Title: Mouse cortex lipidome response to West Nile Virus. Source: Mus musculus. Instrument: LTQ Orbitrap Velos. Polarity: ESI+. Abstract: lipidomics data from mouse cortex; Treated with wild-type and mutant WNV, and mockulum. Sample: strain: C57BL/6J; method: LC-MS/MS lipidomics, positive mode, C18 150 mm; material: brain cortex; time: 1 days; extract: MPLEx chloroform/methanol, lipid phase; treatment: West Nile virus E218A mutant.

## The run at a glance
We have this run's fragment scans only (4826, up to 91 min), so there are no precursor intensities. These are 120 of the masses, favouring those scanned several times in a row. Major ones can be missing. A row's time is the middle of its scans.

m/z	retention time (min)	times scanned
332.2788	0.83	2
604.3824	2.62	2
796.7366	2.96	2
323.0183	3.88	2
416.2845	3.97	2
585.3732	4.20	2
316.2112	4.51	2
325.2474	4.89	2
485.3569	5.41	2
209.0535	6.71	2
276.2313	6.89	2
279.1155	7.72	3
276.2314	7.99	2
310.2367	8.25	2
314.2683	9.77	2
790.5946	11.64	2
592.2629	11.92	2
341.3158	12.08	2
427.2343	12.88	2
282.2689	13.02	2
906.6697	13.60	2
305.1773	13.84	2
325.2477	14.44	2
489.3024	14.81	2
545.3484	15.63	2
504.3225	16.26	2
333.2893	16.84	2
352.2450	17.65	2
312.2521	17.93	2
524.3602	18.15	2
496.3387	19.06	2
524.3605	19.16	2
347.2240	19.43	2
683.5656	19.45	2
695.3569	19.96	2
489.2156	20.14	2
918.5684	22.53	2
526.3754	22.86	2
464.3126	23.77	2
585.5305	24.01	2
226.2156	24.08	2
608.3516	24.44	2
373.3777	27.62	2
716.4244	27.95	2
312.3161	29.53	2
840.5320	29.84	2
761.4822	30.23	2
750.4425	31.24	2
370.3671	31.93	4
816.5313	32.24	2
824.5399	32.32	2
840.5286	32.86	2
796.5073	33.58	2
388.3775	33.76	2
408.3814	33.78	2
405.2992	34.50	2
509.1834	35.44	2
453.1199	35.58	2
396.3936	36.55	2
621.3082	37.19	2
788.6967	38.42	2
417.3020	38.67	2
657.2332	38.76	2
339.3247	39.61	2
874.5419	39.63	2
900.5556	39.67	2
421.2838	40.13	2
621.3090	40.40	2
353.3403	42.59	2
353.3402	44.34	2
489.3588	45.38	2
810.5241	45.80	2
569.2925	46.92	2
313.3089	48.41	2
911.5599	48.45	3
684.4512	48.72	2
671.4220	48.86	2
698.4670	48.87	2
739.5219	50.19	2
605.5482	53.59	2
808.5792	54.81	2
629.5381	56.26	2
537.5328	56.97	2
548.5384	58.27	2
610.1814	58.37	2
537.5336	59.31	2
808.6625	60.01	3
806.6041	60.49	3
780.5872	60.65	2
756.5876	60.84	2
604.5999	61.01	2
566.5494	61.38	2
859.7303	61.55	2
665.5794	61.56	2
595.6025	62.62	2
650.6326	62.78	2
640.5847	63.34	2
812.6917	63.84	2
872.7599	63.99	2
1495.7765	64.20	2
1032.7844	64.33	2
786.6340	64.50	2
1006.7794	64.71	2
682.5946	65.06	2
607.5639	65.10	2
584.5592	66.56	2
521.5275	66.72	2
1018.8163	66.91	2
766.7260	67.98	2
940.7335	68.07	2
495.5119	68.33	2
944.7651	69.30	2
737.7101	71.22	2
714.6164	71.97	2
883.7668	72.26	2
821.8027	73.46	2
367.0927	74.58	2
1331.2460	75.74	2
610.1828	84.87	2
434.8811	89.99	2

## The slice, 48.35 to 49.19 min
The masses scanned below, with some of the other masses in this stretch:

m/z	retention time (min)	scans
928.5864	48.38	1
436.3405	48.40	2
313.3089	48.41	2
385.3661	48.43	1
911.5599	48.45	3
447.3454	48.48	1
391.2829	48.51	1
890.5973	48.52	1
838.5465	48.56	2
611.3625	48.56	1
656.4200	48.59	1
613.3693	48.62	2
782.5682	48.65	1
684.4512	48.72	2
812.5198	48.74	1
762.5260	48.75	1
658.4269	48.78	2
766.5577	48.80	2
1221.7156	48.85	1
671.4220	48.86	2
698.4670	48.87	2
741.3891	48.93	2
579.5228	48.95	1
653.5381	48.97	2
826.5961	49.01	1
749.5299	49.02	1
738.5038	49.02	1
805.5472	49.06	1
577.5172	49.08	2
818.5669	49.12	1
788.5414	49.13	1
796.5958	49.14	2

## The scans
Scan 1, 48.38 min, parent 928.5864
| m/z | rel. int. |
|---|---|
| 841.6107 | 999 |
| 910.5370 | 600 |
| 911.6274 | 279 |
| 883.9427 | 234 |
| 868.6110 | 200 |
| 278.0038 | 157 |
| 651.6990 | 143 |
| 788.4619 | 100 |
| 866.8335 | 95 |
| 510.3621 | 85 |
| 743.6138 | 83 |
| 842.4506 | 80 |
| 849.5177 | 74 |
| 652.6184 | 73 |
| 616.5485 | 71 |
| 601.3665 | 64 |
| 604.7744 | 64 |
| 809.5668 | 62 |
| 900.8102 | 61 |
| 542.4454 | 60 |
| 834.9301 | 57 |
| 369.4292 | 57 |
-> Best ion formula, uncertain: C49H87NO13P+. Another ion of the same compound would help confirm this.

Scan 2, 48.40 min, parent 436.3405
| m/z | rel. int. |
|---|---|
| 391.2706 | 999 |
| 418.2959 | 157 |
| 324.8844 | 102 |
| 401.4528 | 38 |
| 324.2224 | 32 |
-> Best ion formula, uncertain: C26H46NO4+. This scan alone may not settle the call.

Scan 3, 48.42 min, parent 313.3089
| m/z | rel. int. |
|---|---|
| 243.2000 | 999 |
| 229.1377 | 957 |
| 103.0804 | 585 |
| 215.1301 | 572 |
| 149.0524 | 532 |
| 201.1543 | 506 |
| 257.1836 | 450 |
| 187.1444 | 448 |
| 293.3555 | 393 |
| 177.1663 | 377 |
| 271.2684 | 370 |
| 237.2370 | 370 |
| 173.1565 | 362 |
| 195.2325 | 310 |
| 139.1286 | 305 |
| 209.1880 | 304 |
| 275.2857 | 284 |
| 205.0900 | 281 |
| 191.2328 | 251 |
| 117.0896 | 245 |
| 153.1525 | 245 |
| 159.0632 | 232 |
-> Best ion formula, uncertain: C20H41O2+. Much of the strong signal is not assigned to this ion.

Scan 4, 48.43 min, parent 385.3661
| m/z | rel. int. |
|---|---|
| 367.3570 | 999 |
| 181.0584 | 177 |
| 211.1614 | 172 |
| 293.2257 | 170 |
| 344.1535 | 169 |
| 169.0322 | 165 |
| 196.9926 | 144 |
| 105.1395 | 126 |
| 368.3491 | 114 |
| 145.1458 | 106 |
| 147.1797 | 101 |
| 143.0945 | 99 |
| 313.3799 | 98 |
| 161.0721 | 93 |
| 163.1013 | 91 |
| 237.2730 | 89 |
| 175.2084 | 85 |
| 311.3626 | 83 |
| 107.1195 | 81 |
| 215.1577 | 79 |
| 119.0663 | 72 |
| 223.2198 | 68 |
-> Best ion formula, uncertain: C24H49O3+.

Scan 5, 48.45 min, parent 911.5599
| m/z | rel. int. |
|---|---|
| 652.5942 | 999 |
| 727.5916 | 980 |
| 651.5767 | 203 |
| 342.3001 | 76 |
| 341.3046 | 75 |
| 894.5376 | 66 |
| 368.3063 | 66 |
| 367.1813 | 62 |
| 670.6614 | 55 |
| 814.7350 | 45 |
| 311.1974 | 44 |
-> Best ion formula, uncertain: C49H84O13P+. This scan alone may not settle the call.

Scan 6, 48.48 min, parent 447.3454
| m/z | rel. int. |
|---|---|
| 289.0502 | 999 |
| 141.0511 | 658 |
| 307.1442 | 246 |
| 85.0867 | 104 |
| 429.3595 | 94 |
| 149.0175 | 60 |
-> Best ion formula, uncertain: C28H47O4+. This scan alone may not settle the call. Much of the strong signal is not assigned to this ion.

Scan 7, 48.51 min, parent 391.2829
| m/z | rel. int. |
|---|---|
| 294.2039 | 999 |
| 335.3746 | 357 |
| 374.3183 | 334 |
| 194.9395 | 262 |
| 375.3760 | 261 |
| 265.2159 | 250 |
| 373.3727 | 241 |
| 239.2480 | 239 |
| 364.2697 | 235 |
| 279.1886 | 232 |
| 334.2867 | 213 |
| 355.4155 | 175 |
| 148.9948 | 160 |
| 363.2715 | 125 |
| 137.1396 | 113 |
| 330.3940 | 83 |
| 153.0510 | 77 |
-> Best ion formula, uncertain: C24H39O4+. This scan alone may not settle the call.

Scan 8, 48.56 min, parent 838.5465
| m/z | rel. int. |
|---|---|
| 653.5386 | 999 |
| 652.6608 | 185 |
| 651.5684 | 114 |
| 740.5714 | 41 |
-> Best ion formula, uncertain: C46H79NO10P+. What was isolated is the M+2 isotope of that ion. Confidence 0.82.

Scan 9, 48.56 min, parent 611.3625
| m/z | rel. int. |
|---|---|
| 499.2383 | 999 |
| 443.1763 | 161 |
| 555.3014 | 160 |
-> Best ion formula, uncertain: C40H52O3P+. Confidence 0.66. Class: Benzene and substituted derivatives.
Structure candidates for C40H51O3P [M+H]+, most likely first: CC(C)(C)c1ccc(OP(Oc2ccc(-c3ccccc3)cc2)Oc2ccc(C(C)(C)C)cc2C(C)(C)C)c(C(C)(C)C)c1 (in silico): 10% | something else: 90%
Annotated peaks: 443.1763 = C28H28O3P+ | 499.2383 = C32H36O3P+ | 555.3014 = C36H44O3P+ (C4H8 lost)

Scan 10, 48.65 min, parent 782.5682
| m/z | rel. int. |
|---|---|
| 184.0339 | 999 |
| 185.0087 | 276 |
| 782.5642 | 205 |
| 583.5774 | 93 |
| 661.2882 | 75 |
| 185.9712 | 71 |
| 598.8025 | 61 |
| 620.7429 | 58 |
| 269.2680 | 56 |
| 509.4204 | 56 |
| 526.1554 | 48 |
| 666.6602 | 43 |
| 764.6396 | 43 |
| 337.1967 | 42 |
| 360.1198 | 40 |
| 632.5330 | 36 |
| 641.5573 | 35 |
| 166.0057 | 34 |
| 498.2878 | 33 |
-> Best ion formula, uncertain: C44H81NO8P+. This scan alone may not settle the call.

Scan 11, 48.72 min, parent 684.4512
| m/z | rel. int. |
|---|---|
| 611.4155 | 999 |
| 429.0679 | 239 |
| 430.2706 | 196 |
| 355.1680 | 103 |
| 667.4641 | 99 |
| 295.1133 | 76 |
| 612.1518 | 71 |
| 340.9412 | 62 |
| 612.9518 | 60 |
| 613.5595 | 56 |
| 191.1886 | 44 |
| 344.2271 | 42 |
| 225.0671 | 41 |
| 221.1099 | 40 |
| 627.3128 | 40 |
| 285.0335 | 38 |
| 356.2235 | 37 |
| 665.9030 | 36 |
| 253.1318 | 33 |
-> Likely siloxane background ion. This scan alone may not settle the call. Confidence 0.93.

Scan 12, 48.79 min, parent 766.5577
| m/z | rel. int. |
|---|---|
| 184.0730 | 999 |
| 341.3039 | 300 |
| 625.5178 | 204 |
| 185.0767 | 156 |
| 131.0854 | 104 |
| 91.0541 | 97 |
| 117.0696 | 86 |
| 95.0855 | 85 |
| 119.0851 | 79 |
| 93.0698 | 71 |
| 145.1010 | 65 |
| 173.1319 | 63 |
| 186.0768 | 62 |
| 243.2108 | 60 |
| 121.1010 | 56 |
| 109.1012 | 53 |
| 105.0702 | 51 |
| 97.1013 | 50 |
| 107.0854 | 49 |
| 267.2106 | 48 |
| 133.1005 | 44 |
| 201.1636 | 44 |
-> Best ion formula, uncertain: C40H81NO10P+. This scan alone may not settle the call. Confidence 0.62.
Annotated peaks: 91.0541 = C7H7+ | 93.0698 = C7H9+ | 95.0855 = C7H11+ | 97.1013 = C7H13+ | 105.0702 = C8H9+ | 107.0854 = C8H11+ | 109.1012 = C8H13+ | 117.0696 = C9H9+ | 119.0851 = C9H11+ | 121.1010 = C9H13+ | 131.0854 = C10H11+ | 133.1005 = C10H13+ | 145.1010 = C11H13+ | 173.1319 = C13H17+ | 184.0730 = C5H15NO4P+ | 201.1636 = C15H21+ | 243.2108 = C18H27+ | 267.2106 = C20H27+ | 341.3039 = C21H41O3+ | 625.5178 = C34H74O7P+

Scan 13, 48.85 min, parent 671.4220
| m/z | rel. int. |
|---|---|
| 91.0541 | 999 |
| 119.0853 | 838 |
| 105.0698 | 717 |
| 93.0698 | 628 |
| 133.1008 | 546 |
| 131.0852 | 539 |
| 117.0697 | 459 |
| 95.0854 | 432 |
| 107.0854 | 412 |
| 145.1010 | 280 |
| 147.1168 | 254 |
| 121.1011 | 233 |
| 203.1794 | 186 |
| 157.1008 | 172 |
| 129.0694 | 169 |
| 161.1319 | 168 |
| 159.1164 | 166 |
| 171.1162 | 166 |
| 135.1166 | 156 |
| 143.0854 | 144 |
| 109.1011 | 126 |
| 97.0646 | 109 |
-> Candidate ion formulas, none certain: C32H63O14+, score 0.23. By mass alone: 171.1162 C13H15+, 161.1319 C12H17+, 159.1164 C12H15+, 157.1008 C12H13+, 147.1168 C11H15+, 145.1010 C11H13+, 143.0854 C11H11+, 135.1166 C10H15+, 133.1008 C10H13+, 131.0852 C10H11+, 129.0694 C10H9+, 121.1011 C9H13+, 119.0853 C9H11+, 117.0697 C9H9+, 109.1011 C8H13+, 107.0854 C8H11+, 105.0698 C8H9+, 97.0646 C6H9O+, 95.0854 C7H11+, 93.0698 C7H9+, 91.0541 C7H7+. Commonly read as 91.0541 (benzyl or tropylium), though other structures fit.

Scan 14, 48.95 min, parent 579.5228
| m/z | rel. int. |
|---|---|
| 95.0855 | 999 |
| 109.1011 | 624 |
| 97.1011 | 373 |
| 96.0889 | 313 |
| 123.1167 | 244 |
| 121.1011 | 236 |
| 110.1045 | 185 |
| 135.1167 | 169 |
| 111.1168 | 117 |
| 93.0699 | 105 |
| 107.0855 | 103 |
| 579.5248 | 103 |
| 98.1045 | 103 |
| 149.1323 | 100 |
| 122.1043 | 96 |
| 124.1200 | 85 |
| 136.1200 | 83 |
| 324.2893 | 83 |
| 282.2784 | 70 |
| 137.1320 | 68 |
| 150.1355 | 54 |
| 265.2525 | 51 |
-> Candidate ion formulas, none certain: C39H67N2O+, score 0.12. By mass alone: 149.1323 C11H17+, 137.1320 C10H17+, 135.1167 C10H15+, 123.1167 C9H15+, 121.1011 C9H13+, 111.1168 C8H15+, 109.1011 C8H13+, 107.0855 C8H11+, 97.1011 C7H13+, 95.0855 C7H11+, 93.0699 C7H9+.

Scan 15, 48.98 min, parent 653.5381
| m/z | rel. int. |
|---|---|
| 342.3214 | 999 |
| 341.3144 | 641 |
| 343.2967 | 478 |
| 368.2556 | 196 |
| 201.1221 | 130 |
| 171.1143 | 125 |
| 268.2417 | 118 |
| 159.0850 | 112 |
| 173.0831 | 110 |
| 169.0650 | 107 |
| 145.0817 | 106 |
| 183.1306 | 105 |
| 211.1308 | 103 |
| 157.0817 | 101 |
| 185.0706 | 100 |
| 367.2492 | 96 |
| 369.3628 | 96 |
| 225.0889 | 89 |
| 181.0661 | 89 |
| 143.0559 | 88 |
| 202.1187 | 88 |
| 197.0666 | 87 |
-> Best ion formula, uncertain: C43H71O4+. What was isolated is the M+2 isotope of that ion.

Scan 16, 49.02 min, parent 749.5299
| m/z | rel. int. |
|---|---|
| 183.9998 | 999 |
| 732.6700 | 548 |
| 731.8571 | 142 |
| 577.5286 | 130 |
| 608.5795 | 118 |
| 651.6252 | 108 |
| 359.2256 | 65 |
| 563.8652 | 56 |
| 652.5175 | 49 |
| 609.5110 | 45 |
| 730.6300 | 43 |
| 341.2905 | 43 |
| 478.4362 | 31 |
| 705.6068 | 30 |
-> Best ion formula, uncertain: C40H78O10P+.
Annotated peaks: 183.9998 = C7H4O6+• | 577.5286 = C34H74O4P+ | 609.5110 = C37H69O6+

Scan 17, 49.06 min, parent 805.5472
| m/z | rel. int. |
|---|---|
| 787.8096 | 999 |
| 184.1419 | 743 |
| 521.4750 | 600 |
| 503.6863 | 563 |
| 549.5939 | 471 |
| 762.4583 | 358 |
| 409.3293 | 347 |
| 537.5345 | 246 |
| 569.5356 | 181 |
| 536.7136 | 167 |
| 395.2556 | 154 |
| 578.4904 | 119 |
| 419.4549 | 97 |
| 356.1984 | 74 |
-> Best ion formula, uncertain: C45H78N2O8P+. Another ion of the same compound would help confirm this.

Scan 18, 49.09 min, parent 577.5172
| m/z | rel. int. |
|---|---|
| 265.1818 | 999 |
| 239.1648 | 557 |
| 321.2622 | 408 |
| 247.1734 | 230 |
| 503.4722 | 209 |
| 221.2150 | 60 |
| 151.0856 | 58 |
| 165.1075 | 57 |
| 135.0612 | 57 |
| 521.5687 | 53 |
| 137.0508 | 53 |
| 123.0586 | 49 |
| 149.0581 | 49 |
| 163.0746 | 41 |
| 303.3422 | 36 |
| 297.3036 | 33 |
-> Best ion formula, uncertain: C37H69O4+. This scan alone may not settle the call.

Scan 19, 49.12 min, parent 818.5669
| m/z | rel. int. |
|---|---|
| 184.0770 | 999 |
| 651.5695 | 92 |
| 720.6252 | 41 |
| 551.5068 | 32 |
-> Best ion formula, uncertain: C47H81NO8P+.

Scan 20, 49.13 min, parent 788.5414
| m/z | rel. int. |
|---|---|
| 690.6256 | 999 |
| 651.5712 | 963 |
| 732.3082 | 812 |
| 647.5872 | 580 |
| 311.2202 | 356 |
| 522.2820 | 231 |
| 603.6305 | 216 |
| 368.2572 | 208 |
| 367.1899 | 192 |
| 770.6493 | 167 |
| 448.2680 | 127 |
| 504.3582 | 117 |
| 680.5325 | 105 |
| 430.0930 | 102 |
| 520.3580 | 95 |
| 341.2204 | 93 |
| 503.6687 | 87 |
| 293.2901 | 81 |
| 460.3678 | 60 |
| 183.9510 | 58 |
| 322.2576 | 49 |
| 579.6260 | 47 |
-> Best ion formula, uncertain: C42H79NO10P+. Confidence 0.56.
Annotated peaks: 311.2202 = C18H31O4+ | 322.2576 = C16H36NO5+ | 367.1899 = C23H27O4+ | 448.2680 = C18H43NO9P+ | 522.2820 = C24H45NO9P+ | 647.5872 = C41H77NO4+•

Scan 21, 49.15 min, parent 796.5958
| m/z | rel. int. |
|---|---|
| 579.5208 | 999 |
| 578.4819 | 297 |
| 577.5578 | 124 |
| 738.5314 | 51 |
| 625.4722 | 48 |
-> Best ion formula, uncertain: C42H85NO10P+. What was isolated is the M+2 isotope of that ion. Confidence 0.55.

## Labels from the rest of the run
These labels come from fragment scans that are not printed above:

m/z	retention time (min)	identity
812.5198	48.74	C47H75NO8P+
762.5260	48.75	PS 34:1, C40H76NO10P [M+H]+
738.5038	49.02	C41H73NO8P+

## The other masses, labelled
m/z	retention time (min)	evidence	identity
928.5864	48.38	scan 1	tentatively C49H87NO13P+
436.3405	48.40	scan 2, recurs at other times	tentatively C26H46NO4+ (perhaps background, or a peak's tail)
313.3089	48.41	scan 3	tentatively C20H41O2+ (the spectrum may be mixed)
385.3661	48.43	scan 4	tentatively C24H49O3+
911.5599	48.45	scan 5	tentatively C49H84O13P+
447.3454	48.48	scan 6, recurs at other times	tentatively C28H47O4+ (the spectrum may be mixed) (perhaps background, or a peak's tail)
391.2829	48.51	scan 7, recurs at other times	tentatively C24H39O4+ (perhaps background, or a peak's tail)
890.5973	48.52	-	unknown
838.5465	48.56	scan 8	perhaps an isotope peak of C46H79NO10P+
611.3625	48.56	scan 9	tentatively C40H52O3P+
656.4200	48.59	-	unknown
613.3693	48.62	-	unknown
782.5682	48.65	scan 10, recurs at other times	tentatively C44H81NO8P+ (perhaps background, or a peak's tail)
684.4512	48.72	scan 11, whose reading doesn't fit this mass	unknown
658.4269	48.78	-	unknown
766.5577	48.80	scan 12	tentatively C40H81NO10P+
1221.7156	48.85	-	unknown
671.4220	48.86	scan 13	unknown
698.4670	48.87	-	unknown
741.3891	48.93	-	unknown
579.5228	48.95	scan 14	unknown
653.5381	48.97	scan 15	perhaps an isotope peak of C43H71O4+
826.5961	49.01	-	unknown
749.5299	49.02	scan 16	tentatively C40H78O10P+
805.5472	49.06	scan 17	tentatively C45H78N2O8P+
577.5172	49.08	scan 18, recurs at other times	tentatively C37H69O4+ (perhaps background, or a peak's tail)
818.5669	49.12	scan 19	tentatively C47H81NO8P+
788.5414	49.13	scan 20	tentatively C42H79NO10P+
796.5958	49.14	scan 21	perhaps an isotope peak of C42H85NO10P+